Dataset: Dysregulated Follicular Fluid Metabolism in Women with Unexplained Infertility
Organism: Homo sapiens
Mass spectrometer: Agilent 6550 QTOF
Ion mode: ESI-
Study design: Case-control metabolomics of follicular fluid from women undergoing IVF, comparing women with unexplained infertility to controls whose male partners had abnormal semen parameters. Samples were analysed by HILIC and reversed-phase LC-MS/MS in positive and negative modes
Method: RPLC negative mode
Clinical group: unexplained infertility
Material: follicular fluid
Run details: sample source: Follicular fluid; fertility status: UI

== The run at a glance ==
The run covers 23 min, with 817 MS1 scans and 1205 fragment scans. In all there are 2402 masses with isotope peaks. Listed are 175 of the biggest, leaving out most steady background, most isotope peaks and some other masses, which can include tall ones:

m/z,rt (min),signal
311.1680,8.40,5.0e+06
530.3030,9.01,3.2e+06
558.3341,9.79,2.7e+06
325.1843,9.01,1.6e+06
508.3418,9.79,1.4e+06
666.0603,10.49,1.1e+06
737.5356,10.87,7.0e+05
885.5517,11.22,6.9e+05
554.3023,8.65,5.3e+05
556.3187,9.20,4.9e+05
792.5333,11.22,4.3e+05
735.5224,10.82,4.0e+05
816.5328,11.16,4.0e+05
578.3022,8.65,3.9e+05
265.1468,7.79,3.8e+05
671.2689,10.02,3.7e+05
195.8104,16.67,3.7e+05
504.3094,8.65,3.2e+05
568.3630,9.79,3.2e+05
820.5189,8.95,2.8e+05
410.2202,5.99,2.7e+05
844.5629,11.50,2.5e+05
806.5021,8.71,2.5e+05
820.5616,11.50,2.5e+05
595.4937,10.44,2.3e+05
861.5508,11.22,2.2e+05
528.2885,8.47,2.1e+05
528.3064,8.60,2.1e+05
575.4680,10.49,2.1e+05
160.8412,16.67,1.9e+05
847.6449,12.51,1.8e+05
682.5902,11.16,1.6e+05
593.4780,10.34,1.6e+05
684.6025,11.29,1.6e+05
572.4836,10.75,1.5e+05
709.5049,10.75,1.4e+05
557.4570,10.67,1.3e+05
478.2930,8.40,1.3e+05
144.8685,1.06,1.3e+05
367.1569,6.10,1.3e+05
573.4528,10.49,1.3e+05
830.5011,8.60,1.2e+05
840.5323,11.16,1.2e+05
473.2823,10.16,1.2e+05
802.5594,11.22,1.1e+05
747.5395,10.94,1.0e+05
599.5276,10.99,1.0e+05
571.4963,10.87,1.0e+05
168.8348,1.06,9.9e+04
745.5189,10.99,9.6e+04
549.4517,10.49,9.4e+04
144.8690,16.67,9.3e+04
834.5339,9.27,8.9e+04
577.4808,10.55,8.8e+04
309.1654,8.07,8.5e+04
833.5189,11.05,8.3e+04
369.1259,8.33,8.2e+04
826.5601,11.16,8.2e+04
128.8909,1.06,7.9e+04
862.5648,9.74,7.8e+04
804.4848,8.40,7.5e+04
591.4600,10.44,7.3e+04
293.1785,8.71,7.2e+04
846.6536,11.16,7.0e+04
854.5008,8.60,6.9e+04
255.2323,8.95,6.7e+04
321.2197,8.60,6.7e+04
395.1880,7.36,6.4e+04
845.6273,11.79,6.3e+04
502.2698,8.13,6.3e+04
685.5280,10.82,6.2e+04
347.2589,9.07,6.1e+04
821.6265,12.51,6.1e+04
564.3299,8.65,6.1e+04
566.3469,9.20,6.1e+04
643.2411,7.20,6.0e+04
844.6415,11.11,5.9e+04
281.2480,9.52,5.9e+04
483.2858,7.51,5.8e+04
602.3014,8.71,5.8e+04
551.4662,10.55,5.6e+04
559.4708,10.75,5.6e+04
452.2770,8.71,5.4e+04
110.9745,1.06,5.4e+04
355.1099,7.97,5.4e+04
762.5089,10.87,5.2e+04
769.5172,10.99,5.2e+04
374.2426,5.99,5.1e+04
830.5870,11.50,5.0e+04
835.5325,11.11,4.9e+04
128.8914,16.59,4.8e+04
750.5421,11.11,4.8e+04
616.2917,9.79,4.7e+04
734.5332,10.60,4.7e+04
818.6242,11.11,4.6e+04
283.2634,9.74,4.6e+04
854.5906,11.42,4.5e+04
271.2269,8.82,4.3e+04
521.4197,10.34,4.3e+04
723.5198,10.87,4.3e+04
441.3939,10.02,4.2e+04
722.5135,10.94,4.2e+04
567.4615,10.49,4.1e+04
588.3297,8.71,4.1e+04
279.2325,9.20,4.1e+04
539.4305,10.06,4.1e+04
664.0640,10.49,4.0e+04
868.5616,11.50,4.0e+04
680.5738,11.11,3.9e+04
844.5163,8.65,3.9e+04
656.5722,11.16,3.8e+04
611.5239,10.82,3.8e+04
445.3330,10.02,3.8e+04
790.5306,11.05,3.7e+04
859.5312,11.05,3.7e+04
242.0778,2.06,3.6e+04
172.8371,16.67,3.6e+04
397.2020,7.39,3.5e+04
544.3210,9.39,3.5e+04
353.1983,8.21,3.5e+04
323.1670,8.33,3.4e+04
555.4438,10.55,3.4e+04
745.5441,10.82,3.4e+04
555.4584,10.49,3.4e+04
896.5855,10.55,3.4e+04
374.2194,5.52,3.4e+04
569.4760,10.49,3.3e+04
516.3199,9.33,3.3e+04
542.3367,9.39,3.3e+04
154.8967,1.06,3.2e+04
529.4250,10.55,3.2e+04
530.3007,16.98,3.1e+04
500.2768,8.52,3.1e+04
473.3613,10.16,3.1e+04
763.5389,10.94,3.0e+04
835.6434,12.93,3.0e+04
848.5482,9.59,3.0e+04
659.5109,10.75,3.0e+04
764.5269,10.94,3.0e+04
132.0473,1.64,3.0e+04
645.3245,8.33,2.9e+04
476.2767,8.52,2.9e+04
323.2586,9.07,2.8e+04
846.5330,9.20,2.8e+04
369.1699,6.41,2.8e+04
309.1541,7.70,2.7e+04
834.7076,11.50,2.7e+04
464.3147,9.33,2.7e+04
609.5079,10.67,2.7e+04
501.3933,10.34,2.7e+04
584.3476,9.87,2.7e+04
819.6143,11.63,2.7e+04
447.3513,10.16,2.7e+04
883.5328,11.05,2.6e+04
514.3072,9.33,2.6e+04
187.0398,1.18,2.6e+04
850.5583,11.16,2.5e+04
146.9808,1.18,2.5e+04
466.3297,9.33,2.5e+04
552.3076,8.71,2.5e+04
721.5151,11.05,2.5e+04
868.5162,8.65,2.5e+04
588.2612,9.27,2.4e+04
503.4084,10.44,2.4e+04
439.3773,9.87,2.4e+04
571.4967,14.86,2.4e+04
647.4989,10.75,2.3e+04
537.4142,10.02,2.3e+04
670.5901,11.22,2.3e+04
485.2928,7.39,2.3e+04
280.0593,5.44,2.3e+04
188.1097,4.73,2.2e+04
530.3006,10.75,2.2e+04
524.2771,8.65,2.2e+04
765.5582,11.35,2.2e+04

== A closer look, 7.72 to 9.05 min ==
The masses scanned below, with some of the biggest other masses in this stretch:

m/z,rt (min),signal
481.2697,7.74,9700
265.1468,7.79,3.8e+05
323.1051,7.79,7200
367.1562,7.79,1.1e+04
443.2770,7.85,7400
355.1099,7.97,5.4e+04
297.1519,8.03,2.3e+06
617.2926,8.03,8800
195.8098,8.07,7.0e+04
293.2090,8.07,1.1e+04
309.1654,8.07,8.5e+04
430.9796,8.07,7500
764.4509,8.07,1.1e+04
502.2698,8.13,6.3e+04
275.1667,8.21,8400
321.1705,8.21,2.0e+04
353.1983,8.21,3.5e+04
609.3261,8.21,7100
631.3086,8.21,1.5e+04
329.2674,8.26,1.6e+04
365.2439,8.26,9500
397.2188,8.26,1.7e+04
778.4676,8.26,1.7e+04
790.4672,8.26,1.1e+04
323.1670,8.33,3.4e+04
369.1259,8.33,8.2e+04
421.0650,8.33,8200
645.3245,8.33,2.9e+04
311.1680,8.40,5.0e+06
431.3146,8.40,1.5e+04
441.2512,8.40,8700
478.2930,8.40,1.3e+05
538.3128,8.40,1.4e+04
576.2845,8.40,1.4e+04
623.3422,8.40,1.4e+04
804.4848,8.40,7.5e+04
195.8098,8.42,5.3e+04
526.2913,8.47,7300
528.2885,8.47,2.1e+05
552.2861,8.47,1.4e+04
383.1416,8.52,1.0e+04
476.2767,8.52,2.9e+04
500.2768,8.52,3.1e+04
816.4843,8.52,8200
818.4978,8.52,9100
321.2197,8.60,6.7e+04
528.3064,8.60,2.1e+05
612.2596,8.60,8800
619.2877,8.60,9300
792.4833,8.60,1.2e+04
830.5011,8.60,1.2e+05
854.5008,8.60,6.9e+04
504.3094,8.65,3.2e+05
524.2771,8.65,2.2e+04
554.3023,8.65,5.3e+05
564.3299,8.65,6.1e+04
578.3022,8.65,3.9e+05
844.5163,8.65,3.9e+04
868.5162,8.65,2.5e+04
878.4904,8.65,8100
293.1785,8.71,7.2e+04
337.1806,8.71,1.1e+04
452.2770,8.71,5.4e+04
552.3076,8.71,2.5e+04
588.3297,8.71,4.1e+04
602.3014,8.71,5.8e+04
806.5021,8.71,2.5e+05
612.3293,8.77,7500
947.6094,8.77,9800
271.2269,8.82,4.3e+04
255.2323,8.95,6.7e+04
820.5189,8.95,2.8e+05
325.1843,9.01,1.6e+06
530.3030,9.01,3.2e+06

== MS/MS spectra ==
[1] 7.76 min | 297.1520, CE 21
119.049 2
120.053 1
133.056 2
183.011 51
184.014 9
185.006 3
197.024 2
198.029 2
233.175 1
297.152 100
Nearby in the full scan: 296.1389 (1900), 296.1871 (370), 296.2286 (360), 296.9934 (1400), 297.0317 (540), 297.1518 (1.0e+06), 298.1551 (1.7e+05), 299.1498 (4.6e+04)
Likely formula C16H26O3S ([M-H]-, ion C16H25O3S-). A better scan would help confirm this. (p = 0.92).
Peak assignments:
- 119.049 C8H7O-
- 183.011 C8H7O3S-
- 297.152 C16H25O3S- (precursor)

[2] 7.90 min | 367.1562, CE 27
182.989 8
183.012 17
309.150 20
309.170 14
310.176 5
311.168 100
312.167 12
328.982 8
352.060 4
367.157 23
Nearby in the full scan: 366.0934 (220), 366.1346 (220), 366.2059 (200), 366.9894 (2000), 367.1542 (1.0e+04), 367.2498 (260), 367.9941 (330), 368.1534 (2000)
Best ion formula, uncertain: C19H27O5S-. (p = 0.69).
Peak assignments:
- 309.150 C17H25O3S-
- 311.168 C17H27O3S-
- 367.157 C19H27O5S- (precursor)
Structure candidates for C19H28O5S [M-H]-, most likely first:
- dehydroepiandrosterone sulfate, CC12CCC3C(CC=C4CC(OS(=O)(=O)O)CCC43C)C1CCC2=O: 0.10
- 2-[2-(carboxymethoxy)phenyl]sulfanylundecanoic acid, CCCCCCCCCC(Sc1ccccc1OCC(=O)O)C(=O)O: 0.06
- 11-[2-(carboxymethoxy)phenyl]sulfanylundecanoic acid, O=C(O)CCCCCCCCCCSc1ccccc1OCC(=O)O: 0.04
- something else: 0.80

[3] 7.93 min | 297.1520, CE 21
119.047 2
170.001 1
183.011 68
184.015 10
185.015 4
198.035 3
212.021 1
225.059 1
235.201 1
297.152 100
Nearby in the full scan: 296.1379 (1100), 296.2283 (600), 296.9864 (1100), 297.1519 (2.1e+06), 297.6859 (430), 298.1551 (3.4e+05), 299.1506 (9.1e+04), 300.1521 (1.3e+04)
Likely formula C16H26O3S ([M-H]-, ion C16H25O3S-). A better scan would help confirm this. (p = 0.93).
Peak assignments:
- 183.011 C8H7O3S-
- 297.152 C16H25O3S- (precursor)

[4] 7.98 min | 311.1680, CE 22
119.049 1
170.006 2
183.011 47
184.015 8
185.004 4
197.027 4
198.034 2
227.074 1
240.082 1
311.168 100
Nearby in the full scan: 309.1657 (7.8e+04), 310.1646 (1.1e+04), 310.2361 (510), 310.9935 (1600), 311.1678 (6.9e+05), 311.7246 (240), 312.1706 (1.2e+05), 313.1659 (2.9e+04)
Ranked ion formulas (unconfirmed): C17H27O3S- 0.14. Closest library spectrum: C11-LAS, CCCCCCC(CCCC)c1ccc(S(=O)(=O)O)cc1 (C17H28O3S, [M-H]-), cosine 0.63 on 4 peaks; too weak to name it.

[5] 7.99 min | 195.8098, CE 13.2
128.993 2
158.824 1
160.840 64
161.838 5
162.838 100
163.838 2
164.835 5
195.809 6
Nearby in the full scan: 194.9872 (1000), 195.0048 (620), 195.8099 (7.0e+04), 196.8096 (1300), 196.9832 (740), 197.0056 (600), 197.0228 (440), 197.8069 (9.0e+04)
Likely inorganic or metal-containing ion. (p = 0.80)

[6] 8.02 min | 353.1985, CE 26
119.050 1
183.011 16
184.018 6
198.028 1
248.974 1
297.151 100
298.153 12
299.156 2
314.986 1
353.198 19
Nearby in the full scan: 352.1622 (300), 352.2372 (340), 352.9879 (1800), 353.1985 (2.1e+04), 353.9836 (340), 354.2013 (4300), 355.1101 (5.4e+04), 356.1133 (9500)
Ranked ion formulas (unconfirmed): C16H33O6S- 0.12.

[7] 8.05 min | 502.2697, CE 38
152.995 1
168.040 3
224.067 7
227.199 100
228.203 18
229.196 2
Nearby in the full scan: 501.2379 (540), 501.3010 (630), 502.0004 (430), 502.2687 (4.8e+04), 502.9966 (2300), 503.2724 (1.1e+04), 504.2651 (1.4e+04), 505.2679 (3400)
Likely the lipid LPC 14:0 (C22H46NO7P, [M+Cl]-). (p = 0.80).
Peak assignments:
- 227.199 C14H27O2-

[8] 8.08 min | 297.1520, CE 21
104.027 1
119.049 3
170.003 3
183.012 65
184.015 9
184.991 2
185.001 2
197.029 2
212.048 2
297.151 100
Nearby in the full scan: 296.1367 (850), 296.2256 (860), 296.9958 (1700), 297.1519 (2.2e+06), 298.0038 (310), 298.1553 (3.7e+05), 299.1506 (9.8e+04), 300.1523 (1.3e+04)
Likely formula C16H26O3S ([M-H]-, ion C16H25O3S-). (p = 0.97).
Peak assignments:
- 119.049 C8H7O-
- 183.012 C8H7O3S-
- 297.151 C16H25O3S- (precursor)
Structure candidates for C16H26O3S [M-H]-, most likely first:
- 4-decan-5-ylbenzenesulfonic acid, CCCCCC(CCCC)c1ccc(S(=O)(=O)O)cc1: 0.13
- 4-decan-3-ylbenzenesulfonic acid, CCCCCCCC(CC)c1ccc(S(=O)(=O)O)cc1: 0.04
- C10-LAS, CCCCCCC(CCC)c1ccc(S(=O)(=O)O)cc1: 0.04
- something else: 0.79

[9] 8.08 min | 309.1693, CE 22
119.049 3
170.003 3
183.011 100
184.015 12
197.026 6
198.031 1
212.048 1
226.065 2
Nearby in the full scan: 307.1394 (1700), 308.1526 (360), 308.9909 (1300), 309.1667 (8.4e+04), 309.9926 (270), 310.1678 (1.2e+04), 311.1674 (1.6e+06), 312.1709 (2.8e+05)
Best ion formula, uncertain: C14H29O5S-. Some main peaks are unassigned, so the spectrum may be mixed.

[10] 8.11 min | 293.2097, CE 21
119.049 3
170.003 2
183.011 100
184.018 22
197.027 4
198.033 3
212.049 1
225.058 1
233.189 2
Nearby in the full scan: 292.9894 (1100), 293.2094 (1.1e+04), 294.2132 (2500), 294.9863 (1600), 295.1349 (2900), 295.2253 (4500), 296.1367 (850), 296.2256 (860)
The ion is C18H29O3-. This ion alone may not settle the call. Some main peaks are unassigned, so the spectrum may be mixed.

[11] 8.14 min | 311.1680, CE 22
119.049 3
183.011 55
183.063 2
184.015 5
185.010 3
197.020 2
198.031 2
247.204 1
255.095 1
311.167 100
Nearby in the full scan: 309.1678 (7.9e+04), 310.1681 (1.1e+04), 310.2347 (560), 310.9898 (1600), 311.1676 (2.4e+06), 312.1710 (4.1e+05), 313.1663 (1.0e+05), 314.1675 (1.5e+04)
Likely formula C17H28O3S ([M-H]-, ion C17H27O3S-). A better scan would help confirm this. (p = 0.92).
Peak assignments:
- 119.049 C8H7O-
- 183.011 C8H7O3S-
- 311.167 C17H27O3S- (precursor)
Structure candidates for C17H28O3S [M-H]-, most likely first:
- 4-undecan-3-ylbenzenesulfonic acid, CCCCCCCCC(CC)c1ccc(S(=O)(=O)O)cc1: 0.13
- 4-undecan-2-ylbenzenesulfonic acid, CCCCCCCCCC(C)c1ccc(S(=O)(=O)O)cc1: 0.07
- C11-LAS, CCCCCCC(CCCC)c1ccc(S(=O)(=O)O)cc1: 0.03
- something else: 0.77

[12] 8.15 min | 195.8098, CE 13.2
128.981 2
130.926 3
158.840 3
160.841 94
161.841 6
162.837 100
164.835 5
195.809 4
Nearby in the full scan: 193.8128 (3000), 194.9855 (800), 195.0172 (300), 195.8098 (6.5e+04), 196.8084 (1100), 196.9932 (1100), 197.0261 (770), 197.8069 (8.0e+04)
Likely inorganic or metal-containing ion. (p = 0.80)

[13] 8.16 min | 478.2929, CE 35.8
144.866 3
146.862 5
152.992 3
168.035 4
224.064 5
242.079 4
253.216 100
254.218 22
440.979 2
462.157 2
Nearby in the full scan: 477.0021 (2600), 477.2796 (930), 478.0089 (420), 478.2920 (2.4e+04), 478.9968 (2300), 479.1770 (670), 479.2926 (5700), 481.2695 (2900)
Likely formula C23H46NO7P ([M-H]-, ion C23H45NO7P-). A better scan would help confirm this. (p = 0.74).
Peak assignments:
- 253.216 C16H29O2-
Structure candidates for C23H46NO7P [M-H]-, most likely first:
- CCCCCCC=CCCCCCCCC(=O)OCC(O)COP(=O)(O)OCCN(C)C (in silico): 0.10
- something else: 0.90

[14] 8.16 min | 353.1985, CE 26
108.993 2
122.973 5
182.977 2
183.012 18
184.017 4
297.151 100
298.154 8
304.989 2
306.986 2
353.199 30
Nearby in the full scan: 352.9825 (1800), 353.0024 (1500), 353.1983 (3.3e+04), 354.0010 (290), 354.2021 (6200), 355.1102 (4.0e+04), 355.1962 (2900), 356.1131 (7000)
Ranked ion formulas (unconfirmed): C16H33O6S- 0.12.

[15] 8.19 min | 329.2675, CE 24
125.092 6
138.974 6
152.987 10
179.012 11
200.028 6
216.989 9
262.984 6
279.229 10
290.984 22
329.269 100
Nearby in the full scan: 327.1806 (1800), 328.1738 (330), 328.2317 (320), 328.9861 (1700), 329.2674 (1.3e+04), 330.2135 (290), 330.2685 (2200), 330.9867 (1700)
Best ion formula, uncertain: C19H37O4-.

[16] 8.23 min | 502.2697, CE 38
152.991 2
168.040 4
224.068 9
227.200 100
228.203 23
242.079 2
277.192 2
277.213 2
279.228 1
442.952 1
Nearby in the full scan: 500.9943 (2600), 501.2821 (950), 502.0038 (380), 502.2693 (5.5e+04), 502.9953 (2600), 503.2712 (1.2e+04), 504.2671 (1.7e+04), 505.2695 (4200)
Likely the lipid LPC 14:0 (C22H46NO7P, [M+Cl]-). (p = 0.79).
Peak assignments:
- 227.200 C14H27O2-

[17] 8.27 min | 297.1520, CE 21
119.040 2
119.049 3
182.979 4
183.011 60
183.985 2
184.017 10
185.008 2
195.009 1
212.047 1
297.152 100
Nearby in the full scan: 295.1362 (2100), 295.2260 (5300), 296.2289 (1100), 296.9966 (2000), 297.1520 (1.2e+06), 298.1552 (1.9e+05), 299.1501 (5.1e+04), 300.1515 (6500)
Likely formula C16H26O3S ([M-H]-, ion C16H25O3S-). (p = 0.97).
Peak assignments:
- 119.049 C8H7O-
- 183.011 C8H7O3S-
- 184.017 C8H8O3S-•
- 297.152 C16H25O3S- (precursor)
Structure candidates for C16H26O3S [M-H]-, most likely first:
- 4-decan-3-ylbenzenesulfonic acid, CCCCCCCC(CC)c1ccc(S(=O)(=O)O)cc1: 0.18
- 4-decan-2-ylbenzenesulfonic acid, CCCCCCCCC(C)c1ccc(S(=O)(=O)O)cc1: 0.07
- 4-decylbenzenesulfonic acid, CCCCCCCCCCc1ccc(S(=O)(=O)O)cc1: 0.05
- 4-decan-5-ylbenzenesulfonic acid, CCCCCC(CCCC)c1ccc(S(=O)(=O)O)cc1: 0.04
- C10-LAS, CCCCCCC(CCC)c1ccc(S(=O)(=O)O)cc1: 0.04
- something else: 0.62

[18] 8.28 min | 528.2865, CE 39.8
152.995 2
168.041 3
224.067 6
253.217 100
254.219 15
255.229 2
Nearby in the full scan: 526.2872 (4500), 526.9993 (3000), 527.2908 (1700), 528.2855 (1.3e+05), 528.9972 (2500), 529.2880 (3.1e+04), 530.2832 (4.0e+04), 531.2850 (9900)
Best ion formula, uncertain: C24H48ClNO7P-.

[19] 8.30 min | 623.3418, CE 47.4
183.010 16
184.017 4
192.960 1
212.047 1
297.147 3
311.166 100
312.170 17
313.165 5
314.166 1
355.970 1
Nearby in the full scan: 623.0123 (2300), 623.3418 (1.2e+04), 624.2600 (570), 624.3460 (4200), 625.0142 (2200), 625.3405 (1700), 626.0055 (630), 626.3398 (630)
Comes out with scan 11, and together they fit one molecule, C17H28O3S, as [M-H]- there and [2M-H]- here. So this ion is probably C34H55O6S2-.
Peak assignments:
- 183.010 C8H7O3S-
- 311.166 C17H27O3S-

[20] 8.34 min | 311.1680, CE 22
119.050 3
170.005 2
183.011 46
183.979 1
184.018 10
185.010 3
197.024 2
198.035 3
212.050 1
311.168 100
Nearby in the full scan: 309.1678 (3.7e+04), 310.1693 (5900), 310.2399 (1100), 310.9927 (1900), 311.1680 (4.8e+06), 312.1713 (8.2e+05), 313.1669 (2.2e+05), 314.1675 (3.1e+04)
Likely formula C17H28O3S ([M-H]-, ion C17H27O3S-). (p = 0.98).
Peak assignments:
- 119.050 C8H7O-
- 183.011 C8H7O3S-
- 184.018 C8H8O3S-•
- 311.168 C17H27O3S- (precursor)
Structure candidates for C17H28O3S [M-H]-, most likely first:
- 4-undecan-3-ylbenzenesulfonic acid, CCCCCCCCC(CC)c1ccc(S(=O)(=O)O)cc1: 0.13
- 4-undecan-6-ylbenzenesulfonic acid, CCCCCC(CCCCC)c1ccc(S(=O)(=O)O)cc1: 0.11
- C11-LAS, CCCCCCC(CCCC)c1ccc(S(=O)(=O)O)cc1: 0.07
- 4-undecan-2-ylbenzenesulfonic acid, CCCCCCCCCC(C)c1ccc(S(=O)(=O)O)cc1: 0.07
- something else: 0.62

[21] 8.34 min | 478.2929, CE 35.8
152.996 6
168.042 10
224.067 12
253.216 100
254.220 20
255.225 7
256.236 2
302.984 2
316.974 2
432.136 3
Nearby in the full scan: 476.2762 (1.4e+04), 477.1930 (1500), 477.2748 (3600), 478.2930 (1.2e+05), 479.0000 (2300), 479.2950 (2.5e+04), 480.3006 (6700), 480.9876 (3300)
Likely formula C23H46NO7P ([M-H]-, ion C23H45NO7P-). (p = 0.74). Likely class: Glycerophospholipids. A better scan would help confirm this.
Peak assignments:
- 168.042 C4H11NO4P-
- 224.067 C7H15NO5P-
- 253.216 C16H29O2-
Structure candidates for C23H46NO7P [M-H]-, most likely first:
- CCCCCCC=CCCCCCCCC(=O)OCC(O)COP(=O)(O)OCCN(C)C (in silico): 0.10
- something else: 0.90

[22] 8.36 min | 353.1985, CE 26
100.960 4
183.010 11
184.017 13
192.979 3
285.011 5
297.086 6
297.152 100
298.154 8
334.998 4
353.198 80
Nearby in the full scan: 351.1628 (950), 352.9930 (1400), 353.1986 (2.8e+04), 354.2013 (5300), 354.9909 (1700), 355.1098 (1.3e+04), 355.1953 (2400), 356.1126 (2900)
Ranked ion formulas (unconfirmed): C16H33O6S- 0.11.

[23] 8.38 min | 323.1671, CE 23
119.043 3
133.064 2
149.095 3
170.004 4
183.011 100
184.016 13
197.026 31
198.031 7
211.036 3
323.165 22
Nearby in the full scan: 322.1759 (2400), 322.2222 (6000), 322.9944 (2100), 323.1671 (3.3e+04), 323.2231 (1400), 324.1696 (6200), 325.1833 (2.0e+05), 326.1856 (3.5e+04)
Likely formula C18H28O3S ([M-H]-, ion C18H27O3S-). (p = 0.81).
Peak assignments:
- 183.011 C8H7O3S-
- 197.026 C9H9O3S-
- 323.165 C18H27O3S- (precursor)
Structure candidates for C18H28O3S [M-H]-, most likely first:
- 4-[(E)-dodec-6-enyl]benzenesulfonic acid, CCCCCC=CCCCCCc1ccc(S(=O)(=O)O)cc1: 0.11
- something else: 0.89

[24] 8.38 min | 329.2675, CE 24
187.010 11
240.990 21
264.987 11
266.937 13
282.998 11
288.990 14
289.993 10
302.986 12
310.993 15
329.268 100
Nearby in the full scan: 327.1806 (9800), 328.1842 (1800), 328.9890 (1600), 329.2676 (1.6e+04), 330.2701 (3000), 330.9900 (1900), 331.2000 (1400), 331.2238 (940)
Best ion formula, uncertain: C19H37O4-.

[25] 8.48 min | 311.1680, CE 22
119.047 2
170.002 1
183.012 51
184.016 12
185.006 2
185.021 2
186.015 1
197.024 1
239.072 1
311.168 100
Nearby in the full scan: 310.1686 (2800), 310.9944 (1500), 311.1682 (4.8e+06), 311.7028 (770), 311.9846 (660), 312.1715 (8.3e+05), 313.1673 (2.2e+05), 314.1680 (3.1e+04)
Likely formula C17H28O3S ([M-H]-, ion C17H27O3S-). A better scan would help confirm this. (p = 0.93).
Peak assignments:
- 183.012 C8H7O3S-
- 311.168 C17H27O3S- (precursor)
Structure candidates for C17H28O3S [M-H]-, most likely first:
- 4-undecan-3-ylbenzenesulfonic acid, CCCCCCCCC(CC)c1ccc(S(=O)(=O)O)cc1: 0.13
- 4-undecan-2-ylbenzenesulfonic acid, CCCCCCCCCC(C)c1ccc(S(=O)(=O)O)cc1: 0.07
- C11-LAS, CCCCCCC(CCCC)c1ccc(S(=O)(=O)O)cc1: 0.03
- something else: 0.77

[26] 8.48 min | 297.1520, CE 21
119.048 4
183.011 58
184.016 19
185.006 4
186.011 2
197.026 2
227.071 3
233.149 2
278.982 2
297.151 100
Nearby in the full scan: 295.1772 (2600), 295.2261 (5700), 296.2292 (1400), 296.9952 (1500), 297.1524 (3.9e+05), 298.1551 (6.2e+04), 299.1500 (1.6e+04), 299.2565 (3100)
Likely formula C16H26O3S ([M-H]-, ion C16H25O3S-). A better scan would help confirm this. (p = 0.86).
Peak assignments:
- 119.048 C8H7O-
- 183.011 C8H7O3S-
- 297.151 C16H25O3S- (precursor)
Structure candidates for C16H26O3S [M-H]-, most likely first:
- 4-decylbenzenesulfonic acid, CCCCCCCCCCc1ccc(S(=O)(=O)O)cc1: 0.30
- something else: 0.70

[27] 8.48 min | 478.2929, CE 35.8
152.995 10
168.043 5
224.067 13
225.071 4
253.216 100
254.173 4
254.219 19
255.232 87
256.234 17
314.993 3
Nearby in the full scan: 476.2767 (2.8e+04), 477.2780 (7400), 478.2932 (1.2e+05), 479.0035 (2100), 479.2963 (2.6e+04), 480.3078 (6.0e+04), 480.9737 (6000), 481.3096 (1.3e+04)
Likely formula C23H46NO7P ([M-H]-, ion C23H45NO7P-). (p = 0.79).
Peak assignments:
- 152.995 C3H6O5P-
- 168.043 C11H6NO-
- 224.067 C7H15NO5P-
- 253.216 C16H29O2-
- 254.173 C14H24NO3-
- 255.232 C16H31O2-
Structure candidates for C23H46NO7P [M-H]-, most likely first:
- CCCCCCC=CCCCCCCCC(=O)OCC(O)COP(=O)(O)OCCN(C)C (in silico): 0.10
- something else: 0.90

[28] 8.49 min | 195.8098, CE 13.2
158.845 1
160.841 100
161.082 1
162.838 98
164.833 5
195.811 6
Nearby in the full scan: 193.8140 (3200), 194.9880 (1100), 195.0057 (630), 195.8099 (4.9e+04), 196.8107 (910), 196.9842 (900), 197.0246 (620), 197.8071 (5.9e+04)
Likely inorganic or metal-containing ion. (p = 0.80)

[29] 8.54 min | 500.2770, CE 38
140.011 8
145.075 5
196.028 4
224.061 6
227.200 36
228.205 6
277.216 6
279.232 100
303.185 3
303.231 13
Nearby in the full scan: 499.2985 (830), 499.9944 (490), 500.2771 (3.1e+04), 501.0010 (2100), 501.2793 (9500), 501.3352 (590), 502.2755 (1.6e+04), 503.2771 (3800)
Level 3: LPE 20:4 | C25H44NO7P | [M-H]-.
Peak assignments:
- 140.011 C2H7NO4P-
- 227.200 C14H27O2-
- 277.216 C18H29O2-
- 279.232 C18H31O2-
- 303.231 C20H31O2-

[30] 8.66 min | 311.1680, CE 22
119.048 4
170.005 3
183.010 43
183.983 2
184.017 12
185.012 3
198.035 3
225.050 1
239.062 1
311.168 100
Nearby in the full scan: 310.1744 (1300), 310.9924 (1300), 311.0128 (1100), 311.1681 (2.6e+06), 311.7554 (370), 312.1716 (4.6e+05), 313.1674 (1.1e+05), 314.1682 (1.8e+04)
Ranked ion formulas (unconfirmed): C17H27O3S- 0.09.

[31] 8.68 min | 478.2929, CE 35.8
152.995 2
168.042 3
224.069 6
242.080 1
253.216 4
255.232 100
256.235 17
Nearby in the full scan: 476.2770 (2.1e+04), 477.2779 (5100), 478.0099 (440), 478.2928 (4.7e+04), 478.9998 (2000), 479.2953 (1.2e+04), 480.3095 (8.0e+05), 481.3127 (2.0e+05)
Tentatively the lipid LPE 18:1 (C23H46NO7P, [M-H]-). (p = 0.50).
Peak assignments:
- 255.232 C16H31O2-

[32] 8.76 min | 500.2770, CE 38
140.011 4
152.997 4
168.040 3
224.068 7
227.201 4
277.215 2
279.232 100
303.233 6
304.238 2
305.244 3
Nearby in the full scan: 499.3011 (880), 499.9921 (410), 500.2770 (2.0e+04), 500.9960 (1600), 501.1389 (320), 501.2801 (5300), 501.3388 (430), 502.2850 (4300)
Ranked ion formulas (unconfirmed): C24H42N3O6S- 0.10.

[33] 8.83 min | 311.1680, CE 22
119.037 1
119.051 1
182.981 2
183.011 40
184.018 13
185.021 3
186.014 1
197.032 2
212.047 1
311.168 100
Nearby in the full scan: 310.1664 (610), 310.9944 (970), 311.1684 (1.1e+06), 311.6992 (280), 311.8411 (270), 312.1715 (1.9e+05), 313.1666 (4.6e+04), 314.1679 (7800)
Likely formula C17H28O3S ([M-H]-, ion C17H27O3S-). A better scan would help confirm this. (p = 0.93).
Peak assignments:
- 183.011 C8H7O3S-
- 184.018 C8H8O3S-•
- 311.168 C17H27O3S- (precursor)
Structure candidates for C17H28O3S [M-H]-, most likely first:
- 4-undecan-3-ylbenzenesulfonic acid, CCCCCCCCC(CC)c1ccc(S(=O)(=O)O)cc1: 0.13
- 4-undecan-2-ylbenzenesulfonic acid, CCCCCCCCCC(C)c1ccc(S(=O)(=O)O)cc1: 0.07
- C11-LAS, CCCCCCC(CCCC)c1ccc(S(=O)(=O)O)cc1: 0.03
- something else: 0.77

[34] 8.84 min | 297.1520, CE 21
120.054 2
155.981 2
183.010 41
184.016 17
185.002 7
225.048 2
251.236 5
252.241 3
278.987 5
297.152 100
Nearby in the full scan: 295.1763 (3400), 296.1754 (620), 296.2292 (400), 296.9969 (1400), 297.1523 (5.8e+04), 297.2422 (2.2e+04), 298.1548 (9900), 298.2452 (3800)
Likely formula C16H26O3S ([M-H]-, ion C16H25O3S-). (p = 0.93). Likely class: Benzene and substituted derivatives. A better scan would help confirm this.
Peak assignments:
- 183.010 C8H7O3S-
- 297.152 C16H25O3S- (precursor)

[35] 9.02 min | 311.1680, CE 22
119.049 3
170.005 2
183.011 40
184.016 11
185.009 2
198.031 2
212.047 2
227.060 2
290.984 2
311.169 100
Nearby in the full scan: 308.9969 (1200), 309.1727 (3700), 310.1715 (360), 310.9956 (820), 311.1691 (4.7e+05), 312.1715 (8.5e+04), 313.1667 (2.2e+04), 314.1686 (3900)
Ranked ion formulas (unconfirmed): C17H27O3S- 0.08. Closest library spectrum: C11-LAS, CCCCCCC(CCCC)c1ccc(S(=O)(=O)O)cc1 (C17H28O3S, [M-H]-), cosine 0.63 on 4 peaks; too weak to name it.

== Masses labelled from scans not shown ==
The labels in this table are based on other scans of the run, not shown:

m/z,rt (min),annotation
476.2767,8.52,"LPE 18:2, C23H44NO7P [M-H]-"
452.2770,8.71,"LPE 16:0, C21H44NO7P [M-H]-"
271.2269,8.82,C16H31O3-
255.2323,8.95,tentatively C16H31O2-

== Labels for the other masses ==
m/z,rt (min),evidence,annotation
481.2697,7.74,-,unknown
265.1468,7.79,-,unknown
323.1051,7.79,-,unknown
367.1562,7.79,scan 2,tentatively C19H27O5S-
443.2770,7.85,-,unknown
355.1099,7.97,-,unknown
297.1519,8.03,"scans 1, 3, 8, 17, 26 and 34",probably C16H26O3S [M-H]-
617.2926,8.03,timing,probably [2M+Na-2H]- of the molecule that gives 297.1519 (C16H26O3S)
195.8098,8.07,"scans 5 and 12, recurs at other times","probably an inorganic or metal-containing ion (perhaps background, or a peak's tail)"
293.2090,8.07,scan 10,probably C18H29O3- (the spectrum may be mixed)
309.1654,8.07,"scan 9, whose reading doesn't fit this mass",unknown
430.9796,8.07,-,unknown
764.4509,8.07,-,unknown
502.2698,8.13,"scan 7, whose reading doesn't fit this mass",unknown
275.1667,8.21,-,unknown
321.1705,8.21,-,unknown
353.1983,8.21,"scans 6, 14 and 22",unknown
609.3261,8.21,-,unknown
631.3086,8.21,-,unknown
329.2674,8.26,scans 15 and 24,tentatively C19H37O4-
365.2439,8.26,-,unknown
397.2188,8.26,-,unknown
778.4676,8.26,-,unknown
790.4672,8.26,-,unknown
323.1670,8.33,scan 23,probably C18H28O3S [M-H]-
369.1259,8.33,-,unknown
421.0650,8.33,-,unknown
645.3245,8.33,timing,probably [2M+Na-2H]- of the molecule that gives 311.1680 (C17H28O3S)
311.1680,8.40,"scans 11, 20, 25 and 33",probably C17H28O3S [M-H]-
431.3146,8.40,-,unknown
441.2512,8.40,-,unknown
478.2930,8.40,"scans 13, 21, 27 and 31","tentatively LPE 18:1, C23H46NO7P [M-H]-"
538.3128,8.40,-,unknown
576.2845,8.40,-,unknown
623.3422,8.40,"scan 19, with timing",probably [2M-H]- of the molecule that gives 311.1680 (C17H28O3S)
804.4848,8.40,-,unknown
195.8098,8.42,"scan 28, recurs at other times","probably an inorganic or metal-containing ion (perhaps background, or a peak's tail)"
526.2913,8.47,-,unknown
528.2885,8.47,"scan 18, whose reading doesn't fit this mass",unknown
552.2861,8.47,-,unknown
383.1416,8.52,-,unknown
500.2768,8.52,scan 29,"LPE 20:4, C25H44NO7P [M-H]-"
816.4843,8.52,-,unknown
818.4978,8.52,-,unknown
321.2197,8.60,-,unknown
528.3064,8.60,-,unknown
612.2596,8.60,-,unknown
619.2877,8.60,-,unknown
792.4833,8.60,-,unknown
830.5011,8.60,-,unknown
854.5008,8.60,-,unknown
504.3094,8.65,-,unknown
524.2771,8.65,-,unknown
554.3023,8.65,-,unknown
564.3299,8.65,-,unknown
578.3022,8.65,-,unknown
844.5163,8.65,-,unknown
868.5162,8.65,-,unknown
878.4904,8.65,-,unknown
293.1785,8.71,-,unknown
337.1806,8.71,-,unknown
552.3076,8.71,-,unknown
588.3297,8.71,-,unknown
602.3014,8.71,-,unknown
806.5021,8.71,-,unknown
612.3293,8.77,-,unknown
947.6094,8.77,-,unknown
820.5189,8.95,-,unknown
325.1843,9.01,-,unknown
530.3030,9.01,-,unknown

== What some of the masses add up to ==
- At 8.03 min, 2 masses probably come from one molecule, C16H26O3S: 297.1519 [M-H]- and 617.2926 [2M+Na-2H]-.
- At 8.40 min, 3 masses probably come from one molecule, C17H28O3S: 311.1680 [M-H]-, 623.3422 [2M-H]- and 645.3245 [2M+Na-2H]-.